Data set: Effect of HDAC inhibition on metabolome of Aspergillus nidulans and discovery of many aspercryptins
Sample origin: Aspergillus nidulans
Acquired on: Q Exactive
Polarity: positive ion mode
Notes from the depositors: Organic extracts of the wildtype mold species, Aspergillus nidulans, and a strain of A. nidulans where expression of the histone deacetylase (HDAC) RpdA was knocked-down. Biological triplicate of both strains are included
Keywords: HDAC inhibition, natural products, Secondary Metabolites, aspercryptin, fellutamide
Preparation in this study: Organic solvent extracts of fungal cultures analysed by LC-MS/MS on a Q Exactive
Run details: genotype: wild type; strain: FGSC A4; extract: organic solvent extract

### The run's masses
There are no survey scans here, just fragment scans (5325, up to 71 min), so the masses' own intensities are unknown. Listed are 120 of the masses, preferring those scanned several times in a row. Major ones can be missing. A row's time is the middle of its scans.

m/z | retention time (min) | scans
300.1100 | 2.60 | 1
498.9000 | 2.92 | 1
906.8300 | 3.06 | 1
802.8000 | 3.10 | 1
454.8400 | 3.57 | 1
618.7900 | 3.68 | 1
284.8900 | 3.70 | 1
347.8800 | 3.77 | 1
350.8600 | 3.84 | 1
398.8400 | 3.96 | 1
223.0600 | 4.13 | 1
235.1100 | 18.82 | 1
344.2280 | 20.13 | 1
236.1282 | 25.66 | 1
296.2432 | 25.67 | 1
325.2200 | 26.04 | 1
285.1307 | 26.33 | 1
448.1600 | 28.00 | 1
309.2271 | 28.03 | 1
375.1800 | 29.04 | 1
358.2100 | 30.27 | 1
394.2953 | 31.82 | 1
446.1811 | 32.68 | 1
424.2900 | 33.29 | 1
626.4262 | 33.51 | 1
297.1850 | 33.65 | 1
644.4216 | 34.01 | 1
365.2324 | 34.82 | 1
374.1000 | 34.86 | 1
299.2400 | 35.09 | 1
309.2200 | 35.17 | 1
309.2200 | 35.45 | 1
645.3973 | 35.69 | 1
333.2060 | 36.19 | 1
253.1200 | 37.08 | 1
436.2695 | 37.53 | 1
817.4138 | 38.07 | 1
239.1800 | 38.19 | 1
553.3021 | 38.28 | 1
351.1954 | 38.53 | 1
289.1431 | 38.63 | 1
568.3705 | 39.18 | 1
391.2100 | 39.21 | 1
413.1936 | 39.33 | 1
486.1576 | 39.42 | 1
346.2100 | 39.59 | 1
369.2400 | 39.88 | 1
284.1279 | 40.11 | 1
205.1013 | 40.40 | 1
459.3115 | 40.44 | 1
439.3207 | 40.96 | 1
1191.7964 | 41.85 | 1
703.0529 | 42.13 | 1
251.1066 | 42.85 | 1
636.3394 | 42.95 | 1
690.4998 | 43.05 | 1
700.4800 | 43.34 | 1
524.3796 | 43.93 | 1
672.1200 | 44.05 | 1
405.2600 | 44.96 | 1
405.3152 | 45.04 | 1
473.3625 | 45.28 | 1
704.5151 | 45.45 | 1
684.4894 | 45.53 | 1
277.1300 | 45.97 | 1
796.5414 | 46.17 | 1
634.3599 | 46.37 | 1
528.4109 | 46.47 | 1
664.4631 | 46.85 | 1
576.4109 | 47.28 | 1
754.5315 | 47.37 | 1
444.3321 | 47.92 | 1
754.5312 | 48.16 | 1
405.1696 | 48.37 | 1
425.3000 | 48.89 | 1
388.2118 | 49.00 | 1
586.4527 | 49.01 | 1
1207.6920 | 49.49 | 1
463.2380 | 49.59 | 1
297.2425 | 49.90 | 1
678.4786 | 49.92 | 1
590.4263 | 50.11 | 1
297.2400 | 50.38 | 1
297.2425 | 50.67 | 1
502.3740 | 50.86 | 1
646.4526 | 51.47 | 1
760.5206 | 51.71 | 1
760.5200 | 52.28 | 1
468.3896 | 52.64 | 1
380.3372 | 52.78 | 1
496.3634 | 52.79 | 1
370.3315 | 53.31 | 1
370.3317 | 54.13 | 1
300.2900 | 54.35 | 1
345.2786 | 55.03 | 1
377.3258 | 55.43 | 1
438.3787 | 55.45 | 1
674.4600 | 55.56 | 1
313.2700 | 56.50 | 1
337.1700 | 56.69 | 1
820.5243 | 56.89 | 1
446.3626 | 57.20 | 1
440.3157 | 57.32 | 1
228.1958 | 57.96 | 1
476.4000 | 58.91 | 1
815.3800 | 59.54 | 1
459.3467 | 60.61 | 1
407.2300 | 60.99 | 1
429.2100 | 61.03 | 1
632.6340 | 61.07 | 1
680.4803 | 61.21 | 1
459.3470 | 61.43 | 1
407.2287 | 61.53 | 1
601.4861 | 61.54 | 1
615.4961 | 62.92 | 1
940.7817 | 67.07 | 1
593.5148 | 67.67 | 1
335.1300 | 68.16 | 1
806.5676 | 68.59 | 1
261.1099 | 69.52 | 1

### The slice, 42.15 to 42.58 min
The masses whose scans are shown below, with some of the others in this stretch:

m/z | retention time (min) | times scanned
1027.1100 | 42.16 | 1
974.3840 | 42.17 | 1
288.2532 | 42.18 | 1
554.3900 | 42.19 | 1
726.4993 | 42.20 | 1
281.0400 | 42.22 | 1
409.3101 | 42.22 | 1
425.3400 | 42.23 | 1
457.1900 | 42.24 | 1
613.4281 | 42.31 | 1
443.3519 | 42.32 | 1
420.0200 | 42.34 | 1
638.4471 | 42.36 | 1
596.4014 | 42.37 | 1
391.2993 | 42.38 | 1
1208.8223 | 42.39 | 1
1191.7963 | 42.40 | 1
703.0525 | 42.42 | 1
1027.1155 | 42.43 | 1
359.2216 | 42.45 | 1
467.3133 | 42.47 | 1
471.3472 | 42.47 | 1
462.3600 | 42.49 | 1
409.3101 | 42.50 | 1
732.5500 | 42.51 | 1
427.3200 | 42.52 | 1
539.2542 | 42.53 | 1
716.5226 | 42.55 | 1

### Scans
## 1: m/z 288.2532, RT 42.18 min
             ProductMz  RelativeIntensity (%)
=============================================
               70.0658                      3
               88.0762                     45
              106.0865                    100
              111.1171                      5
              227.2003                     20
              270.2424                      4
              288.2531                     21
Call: Lauryl diethanolamide, C16H33NO3, [M+H]+, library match (level 2). SMILES CCCCCCCCCCCC(=O)N(CCO)CCO Branching and double-bond position are not determined by this spectrum. Class: Lipids and lipid-like molecules > Fatty Acyls.
Peak assignments: 70.0658 = C4H8N+; 88.0762 = C4H10NO+; 106.0865 = C4H12NO2+; 227.2003 = C14H27O2+; 288.2531 = precursor

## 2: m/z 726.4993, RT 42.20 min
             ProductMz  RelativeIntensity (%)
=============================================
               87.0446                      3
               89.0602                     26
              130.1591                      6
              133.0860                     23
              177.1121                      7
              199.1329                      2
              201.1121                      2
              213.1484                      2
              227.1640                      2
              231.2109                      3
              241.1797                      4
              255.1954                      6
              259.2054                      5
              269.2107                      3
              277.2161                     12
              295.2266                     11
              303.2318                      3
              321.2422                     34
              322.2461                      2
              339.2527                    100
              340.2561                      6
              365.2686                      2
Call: C36H72NO13+; most likely C36H68O13 as [M+NH4]+. No structure assigned. (p = 0.83).
Peak assignments: 89.0602 = C4H9O2+; 133.0860 = C6H13O3+; 177.1121 = C8H17O4+; 241.1797 = C14H25O3+; 255.1954 = C15H27O3+; 259.2054 = C18H27O+; 277.2161 = C18H29O2+; 295.2266 = C18H31O3+; 321.2422 = C20H33O3+; 339.2527 = C20H35O4+

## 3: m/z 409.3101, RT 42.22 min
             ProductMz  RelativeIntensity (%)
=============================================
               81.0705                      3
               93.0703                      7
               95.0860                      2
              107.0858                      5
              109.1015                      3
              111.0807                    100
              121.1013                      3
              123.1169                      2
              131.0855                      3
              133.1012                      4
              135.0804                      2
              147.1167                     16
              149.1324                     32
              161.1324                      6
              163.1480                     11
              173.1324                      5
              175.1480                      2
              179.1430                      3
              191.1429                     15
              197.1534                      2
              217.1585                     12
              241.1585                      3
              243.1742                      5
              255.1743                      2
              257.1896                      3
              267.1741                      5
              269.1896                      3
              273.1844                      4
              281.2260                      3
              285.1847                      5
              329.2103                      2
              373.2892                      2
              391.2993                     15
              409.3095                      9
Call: The ion is C28H41O2+. (p = 0.99).
Peak assignments: 93.0703 = C7H9+; 107.0858 = C8H11+; 111.0807 = C7H11O+; 133.1012 = C10H13+; 147.1167 = C11H15+; 149.1324 = C11H17+; 161.1324 = C12H17+; 163.1480 = C12H19+; 173.1324 = C13H17+; 191.1429 = C13H19O+; 217.1585 = C15H21O+; 243.1742 = C17H23O+; 267.1741 = C19H23O+; 285.1847 = C19H25O2+; 391.2993 = C28H39O+; 409.3095 = precursor

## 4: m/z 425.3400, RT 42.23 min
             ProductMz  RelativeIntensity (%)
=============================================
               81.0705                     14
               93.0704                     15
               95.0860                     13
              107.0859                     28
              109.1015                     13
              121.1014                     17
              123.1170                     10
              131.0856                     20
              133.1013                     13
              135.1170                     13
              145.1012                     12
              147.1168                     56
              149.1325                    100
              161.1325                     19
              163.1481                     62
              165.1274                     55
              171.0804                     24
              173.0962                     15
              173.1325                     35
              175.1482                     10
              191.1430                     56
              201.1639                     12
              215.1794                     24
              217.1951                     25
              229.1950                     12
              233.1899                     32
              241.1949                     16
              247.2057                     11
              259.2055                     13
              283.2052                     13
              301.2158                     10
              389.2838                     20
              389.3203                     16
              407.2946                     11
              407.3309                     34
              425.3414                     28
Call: Ion formula probably C29H45O2+. (p = 0.79).
Peak assignments: 81.0705 = C6H9+; 93.0704 = C7H9+; 95.0860 = C7H11+; 107.0859 = C8H11+; 109.1015 = C8H13+; 121.1014 = C9H13+; 123.1170 = C9H15+; 131.0856 = C10H11+; 133.1013 = C10H13+; 135.1170 = C10H15+; 145.1012 = C11H13+; 147.1168 = C11H15+; 149.1325 = C11H17+; 161.1325 = C12H17+; 163.1481 = C12H19+; 165.1274 = C11H17O+; 171.0804 = C12H11O+; 173.0962 = C12H13O+; 173.1325 = C13H17+; 175.1482 = C13H19+; 191.1430 = C13H19O+; 201.1639 = C15H21+; 215.1794 = C16H23+; 217.1951 = C16H25+; 229.1950 = C17H25+; 233.1899 = C16H25O+; 241.1949 = C18H25+; 247.2057 = C17H27O+; 259.2055 = C18H27O+; 389.3203 = C29H41+; 407.3309 = C29H43O+; 425.3414 = precursor

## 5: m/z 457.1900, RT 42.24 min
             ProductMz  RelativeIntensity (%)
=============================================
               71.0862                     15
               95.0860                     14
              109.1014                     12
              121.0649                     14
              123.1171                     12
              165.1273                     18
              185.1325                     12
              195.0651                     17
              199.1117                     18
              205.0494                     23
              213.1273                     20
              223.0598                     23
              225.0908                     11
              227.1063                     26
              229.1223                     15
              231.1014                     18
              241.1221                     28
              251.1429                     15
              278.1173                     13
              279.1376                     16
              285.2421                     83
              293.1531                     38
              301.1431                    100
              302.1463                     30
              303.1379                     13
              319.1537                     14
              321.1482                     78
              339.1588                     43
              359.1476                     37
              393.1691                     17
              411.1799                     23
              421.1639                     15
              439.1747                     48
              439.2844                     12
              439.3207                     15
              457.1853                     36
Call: Low-mass fragments fit 123.1171 C9H15+, 121.0649 C8H9O+, 109.1014 C8H13+, 95.0860 C7H11+, 71.0862 C5H11+.

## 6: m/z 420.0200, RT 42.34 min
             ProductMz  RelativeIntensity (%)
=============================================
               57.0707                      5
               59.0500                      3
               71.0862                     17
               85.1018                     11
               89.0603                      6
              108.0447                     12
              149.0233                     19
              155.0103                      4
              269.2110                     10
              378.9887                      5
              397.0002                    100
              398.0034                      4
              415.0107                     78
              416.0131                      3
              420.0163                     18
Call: Low-mass fragments fit 108.0447 C6H6NO+, 89.0603 C4H9O2+, 85.1018 C6H13+, 71.0862 C5H11+.

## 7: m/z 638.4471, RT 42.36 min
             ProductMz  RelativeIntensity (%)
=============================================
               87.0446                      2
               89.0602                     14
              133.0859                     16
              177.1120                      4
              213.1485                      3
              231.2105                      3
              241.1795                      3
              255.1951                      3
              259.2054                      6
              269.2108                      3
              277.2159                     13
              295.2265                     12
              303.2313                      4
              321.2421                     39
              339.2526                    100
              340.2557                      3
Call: C32H64NO11+; most likely C32H60O11 as [M+NH4]+. No structure assigned.

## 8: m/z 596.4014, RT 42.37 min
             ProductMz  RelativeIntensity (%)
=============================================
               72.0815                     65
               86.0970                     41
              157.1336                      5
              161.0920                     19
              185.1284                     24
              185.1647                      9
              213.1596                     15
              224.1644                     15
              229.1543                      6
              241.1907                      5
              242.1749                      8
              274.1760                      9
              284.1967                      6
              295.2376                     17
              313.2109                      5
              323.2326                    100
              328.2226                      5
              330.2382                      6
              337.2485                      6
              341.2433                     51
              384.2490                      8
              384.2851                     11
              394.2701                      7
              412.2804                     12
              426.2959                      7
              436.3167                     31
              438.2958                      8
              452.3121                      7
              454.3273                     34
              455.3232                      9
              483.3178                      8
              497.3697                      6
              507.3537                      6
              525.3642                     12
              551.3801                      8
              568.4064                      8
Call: C30H54N5O7+; most likely C30H53N5O7 as [M+H]+. No structure assigned. (p = 1.00). Likely class: Peptidomimetics.
Peak assignments: 72.0815 = C4H10N+; 86.0970 = C5H12N+; 157.1336 = C8H17N2O+; 161.0920 = C6H13N2O3+; 185.1284 = C9H17N2O2+; 185.1647 = C10H21N2O+; 213.1596 = C11H21N2O2+; 224.1644 = C13H22NO2+; 242.1749 = C13H24NO3+; 274.1760 = C12H24N3O4+; 284.1967 = C14H26N3O3+; 295.2376 = C15H29N5O+•; 384.2490 = C19H34N3O5+; 394.2701 = C21H36N3O4+; 412.2804 = C21H38N3O5+; 426.2959 = C22H40N3O5+; 436.3167 = C24H42N3O4+; 438.2958 = C23H40N3O5+; 452.3121 = C24H42N3O5+; 454.3273 = C24H44N3O5+; 455.3232 = C23H43N4O5+; 483.3178 = C24H43N4O6+; 497.3697 = C26H49N4O5+; 507.3537 = C27H47N4O5+; 525.3642 = C27H49N4O6+; 551.3801 = C29H51N4O6+; 568.4064 = C29H54N5O6+

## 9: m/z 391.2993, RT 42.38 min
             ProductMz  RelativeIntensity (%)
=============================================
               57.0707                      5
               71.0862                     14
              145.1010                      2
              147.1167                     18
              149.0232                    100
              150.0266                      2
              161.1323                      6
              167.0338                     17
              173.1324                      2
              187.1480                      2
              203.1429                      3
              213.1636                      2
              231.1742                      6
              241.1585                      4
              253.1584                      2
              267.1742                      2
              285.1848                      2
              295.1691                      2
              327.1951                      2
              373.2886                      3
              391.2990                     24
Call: Ion formula probably C28H39O+. Another ion of the same compound would help confirm this. Some main peaks are unassigned, so the spectrum may be mixed.

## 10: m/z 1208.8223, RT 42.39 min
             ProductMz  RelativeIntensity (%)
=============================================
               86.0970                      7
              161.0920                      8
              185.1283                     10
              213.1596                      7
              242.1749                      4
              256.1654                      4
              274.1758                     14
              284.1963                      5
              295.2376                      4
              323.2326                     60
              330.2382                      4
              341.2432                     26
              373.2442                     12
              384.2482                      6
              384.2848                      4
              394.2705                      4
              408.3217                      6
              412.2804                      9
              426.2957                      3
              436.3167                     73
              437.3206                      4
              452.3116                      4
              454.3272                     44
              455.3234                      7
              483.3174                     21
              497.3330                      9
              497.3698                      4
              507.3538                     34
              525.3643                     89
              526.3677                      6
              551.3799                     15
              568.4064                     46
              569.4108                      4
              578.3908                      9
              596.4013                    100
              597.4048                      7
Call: C60H110N11O14+; most likely C30H53N5O7 as [2M+NH4]+. No structure assigned. (p = 0.93). Likely class: Peptidomimetics. Another ion of the same compound would help confirm this.
Peak assignments: 86.0970 = C5H12N+; 161.0920 = C6H13N2O3+; 185.1283 = C9H17N2O2+; 213.1596 = C11H21N2O2+; 256.1654 = C12H22N3O3+; 384.2482 = C15H30N9O3+; 394.2705 = C21H36N3O4+

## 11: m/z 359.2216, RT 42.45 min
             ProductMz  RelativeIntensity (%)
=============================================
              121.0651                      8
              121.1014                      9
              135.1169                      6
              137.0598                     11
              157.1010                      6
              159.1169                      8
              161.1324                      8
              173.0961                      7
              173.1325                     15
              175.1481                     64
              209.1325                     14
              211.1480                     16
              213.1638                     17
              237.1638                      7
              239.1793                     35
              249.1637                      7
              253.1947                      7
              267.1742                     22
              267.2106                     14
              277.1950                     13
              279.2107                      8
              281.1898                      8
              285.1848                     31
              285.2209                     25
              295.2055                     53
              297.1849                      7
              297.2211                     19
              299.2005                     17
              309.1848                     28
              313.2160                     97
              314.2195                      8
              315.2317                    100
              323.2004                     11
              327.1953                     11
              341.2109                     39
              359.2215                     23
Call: The ion is C22H31O4+. (p = 1.00).
Peak assignments: 121.0651 = C8H9O+; 121.1014 = C9H13+; 135.1169 = C10H15+; 137.0598 = C8H9O2+; 157.1010 = C12H13+; 159.1169 = C12H15+; 161.1324 = C12H17+; 173.0961 = C12H13O+; 173.1325 = C13H17+; 175.1481 = C13H19+; 209.1325 = C16H17+; 211.1480 = C16H19+; 213.1638 = C16H21+; 237.1638 = C18H21+; 239.1793 = C18H23+; 249.1637 = C19H21+; 267.1742 = C19H23O+; 267.2106 = C20H27+; 277.1950 = C21H25+; 279.2107 = C21H27+; 281.1898 = C20H25O+; 285.1848 = C19H25O2+; 295.2055 = C21H27O+; 297.1849 = C20H25O2+; 297.2211 = C21H29O+; 299.2005 = C20H27O2+; 309.1848 = C21H25O2+; 313.2160 = C21H29O2+; 315.2317 = C21H31O2+; 323.2004 = C22H27O2+; 327.1953 = C21H27O3+; 341.2109 = C22H29O3+; 359.2215 = precursor

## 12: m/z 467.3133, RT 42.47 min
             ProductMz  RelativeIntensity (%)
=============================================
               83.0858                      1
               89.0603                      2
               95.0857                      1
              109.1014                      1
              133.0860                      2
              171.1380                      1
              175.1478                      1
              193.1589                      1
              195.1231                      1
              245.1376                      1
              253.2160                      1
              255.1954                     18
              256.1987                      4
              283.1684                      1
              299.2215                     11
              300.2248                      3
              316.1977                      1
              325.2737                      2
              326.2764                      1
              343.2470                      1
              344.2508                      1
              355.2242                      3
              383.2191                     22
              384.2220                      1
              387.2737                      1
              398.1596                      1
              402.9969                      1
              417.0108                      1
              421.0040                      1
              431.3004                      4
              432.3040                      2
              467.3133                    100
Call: Ion formula probably C28H44NaO4+. (p = 0.51).
Peak assignments: 255.1954 = C15H27O3+; 299.2215 = C17H31O4+; 325.2737 = C20H37O3+; 355.2242 = C21H32NaO3+; 383.2191 = C22H32NaO4+; 467.3133 = precursor

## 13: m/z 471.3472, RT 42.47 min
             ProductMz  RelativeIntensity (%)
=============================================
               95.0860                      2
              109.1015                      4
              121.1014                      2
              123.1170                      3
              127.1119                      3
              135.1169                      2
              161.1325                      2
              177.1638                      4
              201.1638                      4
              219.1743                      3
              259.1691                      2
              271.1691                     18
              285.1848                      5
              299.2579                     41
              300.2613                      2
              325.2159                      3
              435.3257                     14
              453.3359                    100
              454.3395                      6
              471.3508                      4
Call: The ion is C30H47O4+. (p = 1.00).
Peak assignments: 201.1638 = C15H21+; 271.1691 = C18H23O2+; 285.1848 = C19H25O2+; 299.2579 = C18H35O3+; 435.3257 = C30H43O2+; 453.3359 = C30H45O3+; 471.3508 = precursor

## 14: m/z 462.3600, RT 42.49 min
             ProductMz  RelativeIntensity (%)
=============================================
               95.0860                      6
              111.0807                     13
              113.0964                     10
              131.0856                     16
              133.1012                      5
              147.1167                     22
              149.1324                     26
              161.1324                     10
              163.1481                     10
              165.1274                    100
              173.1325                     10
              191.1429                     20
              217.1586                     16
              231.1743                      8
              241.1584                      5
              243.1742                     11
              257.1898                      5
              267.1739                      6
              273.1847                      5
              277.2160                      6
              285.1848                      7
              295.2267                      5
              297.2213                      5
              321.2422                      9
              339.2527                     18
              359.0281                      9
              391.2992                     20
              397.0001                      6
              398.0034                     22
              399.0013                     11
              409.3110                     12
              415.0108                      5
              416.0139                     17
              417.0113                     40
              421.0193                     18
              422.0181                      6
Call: Low-mass fragments fit 173.1325 C13H17+, 163.1481 C12H19+, 161.1324 C12H17+, 149.1324 C11H17+, 147.1167 C11H15+, 133.1012 C10H13+, 131.0856 C10H11+, 113.0964 C7H13O+, 111.0807 C7H11O+, 95.0860 C7H11+.

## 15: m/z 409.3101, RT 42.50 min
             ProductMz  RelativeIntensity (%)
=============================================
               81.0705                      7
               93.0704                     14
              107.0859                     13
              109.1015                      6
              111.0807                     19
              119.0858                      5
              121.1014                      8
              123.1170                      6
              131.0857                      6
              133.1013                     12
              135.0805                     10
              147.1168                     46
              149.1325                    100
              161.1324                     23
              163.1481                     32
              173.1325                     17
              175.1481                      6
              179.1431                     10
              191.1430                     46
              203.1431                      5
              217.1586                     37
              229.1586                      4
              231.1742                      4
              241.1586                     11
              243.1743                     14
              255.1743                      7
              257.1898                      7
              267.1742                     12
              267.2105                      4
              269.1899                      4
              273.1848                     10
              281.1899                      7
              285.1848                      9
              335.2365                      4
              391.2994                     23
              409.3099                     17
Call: The ion is C28H41O2+. (p = 0.99).
Peak assignments: 81.0705 = C6H9+; 93.0704 = C7H9+; 107.0859 = C8H11+; 109.1015 = C8H13+; 111.0807 = C7H11O+; 119.0858 = C9H11+; 121.1014 = C9H13+; 123.1170 = C9H15+; 131.0857 = C10H11+; 133.1013 = C10H13+; 135.0805 = C9H11O+; 147.1168 = C11H15+; 149.1325 = C11H17+; 161.1324 = C12H17+; 163.1481 = C12H19+; 173.1325 = C13H17+; 175.1481 = C13H19+; 179.1431 = C12H19O+; 191.1430 = C13H19O+; 203.1431 = C14H19O+; 217.1586 = C15H21O+; 229.1586 = C16H21O+; 231.1742 = C16H23O+; 241.1586 = C17H21O+; 243.1743 = C17H23O+; 255.1743 = C18H23O+; 257.1898 = C18H25O+; 267.1742 = C19H23O+; 267.2105 = C20H27+; 269.1899 = C19H25O+; 273.1848 = C18H25O2+; 281.1899 = C20H25O+; 285.1848 = C19H25O2+; 391.2994 = C28H39O+; 409.3099 = precursor

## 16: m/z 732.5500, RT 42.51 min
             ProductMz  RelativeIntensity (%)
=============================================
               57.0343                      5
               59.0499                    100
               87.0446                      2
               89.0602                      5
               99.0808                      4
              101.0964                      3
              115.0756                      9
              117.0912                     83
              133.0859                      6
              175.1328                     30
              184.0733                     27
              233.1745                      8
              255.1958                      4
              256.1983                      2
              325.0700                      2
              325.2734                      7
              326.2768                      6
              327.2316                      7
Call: PPG (12), CC(O)COC(C)COC(C)COC(C)COC(C)COC(C)COC(C)COC(C)COC(C)COC(C)COC(C)COC(C)CO; C36H74O13, [M+NH4]+. No standard was run. (p = 0.92). Likely class: Organooxygen compounds.
Peak assignments: 57.0343 = C3H5O+; 59.0499 = C3H7O+; 89.0602 = C4H9O2+ from *COC(C)CO; 115.0756 = C6H11O2+; 117.0912 = C6H13O2+; 133.0859 = C6H13O3+; 175.1328 = C9H19O3+; 233.1745 = C12H25O4+; 325.2734 = C20H37O3+; 327.2316 = C22H31O2+
Structure candidates for C36H74O13 [M+NH4]+, most likely first: PPG (12), CC(O)COC(C)COC(C)COC(C)COC(C)COC(C)COC(C)COC(C)COC(C)COC(C)COC(C)COC(C)CO 0.92; not listed 0.08

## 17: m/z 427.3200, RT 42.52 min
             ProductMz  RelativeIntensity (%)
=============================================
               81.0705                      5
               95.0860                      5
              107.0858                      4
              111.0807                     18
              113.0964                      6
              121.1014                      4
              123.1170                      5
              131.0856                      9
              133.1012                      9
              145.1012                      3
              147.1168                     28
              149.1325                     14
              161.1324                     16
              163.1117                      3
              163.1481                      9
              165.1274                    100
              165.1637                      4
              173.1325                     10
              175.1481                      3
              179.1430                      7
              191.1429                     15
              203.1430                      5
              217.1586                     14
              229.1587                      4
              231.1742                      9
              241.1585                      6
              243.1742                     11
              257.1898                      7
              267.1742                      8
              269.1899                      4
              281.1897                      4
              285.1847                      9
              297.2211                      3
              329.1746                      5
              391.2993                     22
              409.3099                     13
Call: The ion is C28H43O3+. (p = 1.00).
Peak assignments: 81.0705 = C6H9+; 95.0860 = C7H11+; 107.0858 = C8H11+; 111.0807 = C7H11O+; 113.0964 = C7H13O+; 123.1170 = C9H15+; 131.0856 = C10H11+; 133.1012 = C10H13+; 147.1168 = C11H15+; 149.1325 = C11H17+; 161.1324 = C12H17+; 163.1481 = C12H19+; 165.1274 = C11H17O+; 173.1325 = C13H17+; 179.1430 = C12H19O+; 191.1429 = C13H19O+; 203.1430 = C14H19O+; 217.1586 = C15H21O+; 231.1742 = C16H23O+; 241.1585 = C17H21O+; 243.1742 = C17H23O+; 257.1898 = C18H25O+; 267.1742 = C19H23O+; 285.1847 = C19H25O2+; 391.2993 = C28H39O+; 409.3099 = C28H41O2+

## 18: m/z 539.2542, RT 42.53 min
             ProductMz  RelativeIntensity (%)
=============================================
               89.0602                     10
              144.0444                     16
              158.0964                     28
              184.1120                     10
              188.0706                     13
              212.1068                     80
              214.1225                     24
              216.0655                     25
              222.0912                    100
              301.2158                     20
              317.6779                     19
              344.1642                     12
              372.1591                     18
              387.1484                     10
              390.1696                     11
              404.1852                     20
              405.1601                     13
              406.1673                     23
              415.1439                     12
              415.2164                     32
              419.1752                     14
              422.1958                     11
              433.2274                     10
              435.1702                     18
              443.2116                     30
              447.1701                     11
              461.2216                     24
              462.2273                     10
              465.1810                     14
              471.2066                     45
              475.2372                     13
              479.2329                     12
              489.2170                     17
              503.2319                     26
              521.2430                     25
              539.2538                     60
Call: C33H35N2O5+; most likely C33H34N2O5 as [M+H]+. No structure assigned. (p = 0.94).
Peak assignments: 144.0444 = C9H6NO+; 158.0964 = C11H12N+; 184.1120 = C13H14N+; 188.0706 = C11H10NO2+; 212.1068 = C14H14NO+; 214.1225 = C14H16NO+; 216.0655 = C12H10NO3+; 222.0912 = C15H12NO+; 344.1642 = C23H22NO2+; 372.1591 = C24H22NO3+; 387.1484 = C24H21NO4+•; 390.1696 = C24H24NO4+; 405.1601 = C27H21N2O2+; 406.1673 = C24H24NO5+; 415.1439 = C25H21NO5+•; 415.2164 = C27H29NO3+•; 419.1752 = C28H23N2O2+; 422.1958 = C25H28NO5+; 433.2274 = C30H29N2O+; 435.1702 = C28H23N2O3+; 443.2116 = C31H27N2O+; 461.2216 = C28H31NO5+•; 465.1810 = C29H25N2O4+; 471.2066 = C32H27N2O2+; 475.2372 = C29H33NO5+•; 479.2329 = C31H31N2O3+; 489.2170 = C32H29N2O3+; 521.2430 = C33H33N2O4+; 539.2538 = precursor

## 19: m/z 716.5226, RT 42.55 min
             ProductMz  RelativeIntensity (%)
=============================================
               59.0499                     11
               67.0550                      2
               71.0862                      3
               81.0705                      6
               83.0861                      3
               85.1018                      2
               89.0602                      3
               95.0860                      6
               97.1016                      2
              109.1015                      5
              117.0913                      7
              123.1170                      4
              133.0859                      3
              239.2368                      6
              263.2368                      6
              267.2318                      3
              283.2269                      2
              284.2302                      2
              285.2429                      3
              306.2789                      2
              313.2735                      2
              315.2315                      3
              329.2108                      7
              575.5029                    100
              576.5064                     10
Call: Level 3: PE 34:2 | C39H74NO8P | [M+H]+. Sum composition; the individual chains are not resolved.
Peak assignments: 59.0499 = C3H7O+; 81.0705 = C6H9+; 95.0860 = C7H11+; 109.1015 = C8H13+; 117.0913 = C6H13O2+; 239.2368 = C16H31O+; 263.2368 = C18H31O+; 575.5029 = C37H67O4+

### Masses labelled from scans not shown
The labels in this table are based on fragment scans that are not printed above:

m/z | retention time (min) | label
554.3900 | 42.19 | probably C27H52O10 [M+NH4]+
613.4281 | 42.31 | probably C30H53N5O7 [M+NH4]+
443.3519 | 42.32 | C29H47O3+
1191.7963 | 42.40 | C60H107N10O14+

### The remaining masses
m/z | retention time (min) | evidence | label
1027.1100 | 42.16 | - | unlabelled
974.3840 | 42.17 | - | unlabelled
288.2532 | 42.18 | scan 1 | putatively Lauryl diethanolamide or an isomer, C16H33NO3 [M+H]+, usually a lab contaminant
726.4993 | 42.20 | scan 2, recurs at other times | probably C36H68O13 [M+NH4]+ (perhaps background, or a peak's tail)
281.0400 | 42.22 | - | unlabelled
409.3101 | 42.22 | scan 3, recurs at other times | C28H41O2+ (perhaps background, or a peak's tail)
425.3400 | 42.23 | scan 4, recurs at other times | tentatively C29H45O2+ (perhaps background, or a peak's tail)
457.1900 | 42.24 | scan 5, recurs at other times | unlabelled (perhaps background, or a peak's tail)
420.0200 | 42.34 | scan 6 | unlabelled
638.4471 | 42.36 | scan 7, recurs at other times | probably C32H60O11 [M+NH4]+ (perhaps background, or a peak's tail)
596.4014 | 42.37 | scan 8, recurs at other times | probably C30H53N5O7 [M+H]+ (perhaps background, or a peak's tail)
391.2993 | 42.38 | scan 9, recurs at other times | tentatively C28H39O+ (the spectrum may be mixed) (perhaps background, or a peak's tail)
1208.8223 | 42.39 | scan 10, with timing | probably [2M+NH4]+ of the molecule that gives 613.4281 (C30H53N5O7)
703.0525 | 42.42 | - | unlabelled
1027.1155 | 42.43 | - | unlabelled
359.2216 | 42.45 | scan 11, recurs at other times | C22H31O4+ (perhaps background, or a peak's tail)
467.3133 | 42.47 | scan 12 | tentatively C28H44NaO4+
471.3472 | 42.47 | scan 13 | C30H47O4+
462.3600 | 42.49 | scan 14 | unlabelled
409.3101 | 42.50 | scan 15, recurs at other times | C28H41O2+ (perhaps background, or a peak's tail)
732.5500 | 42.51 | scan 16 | PPG (12), C36H74O13 [M+NH4]+, usually a lab contaminant
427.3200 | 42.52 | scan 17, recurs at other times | C28H43O3+ (perhaps background, or a peak's tail)
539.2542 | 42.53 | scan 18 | probably C33H34N2O5 [M+H]+
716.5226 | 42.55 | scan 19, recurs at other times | PE 34:2, C39H74NO8P [M+H]+ (perhaps background, or a peak's tail)

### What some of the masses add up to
- At 42.31 min, 2 masses probably come from one molecule, C30H53N5O7: 613.4281 [M+NH4]+ and 1208.8223 [2M+NH4]+.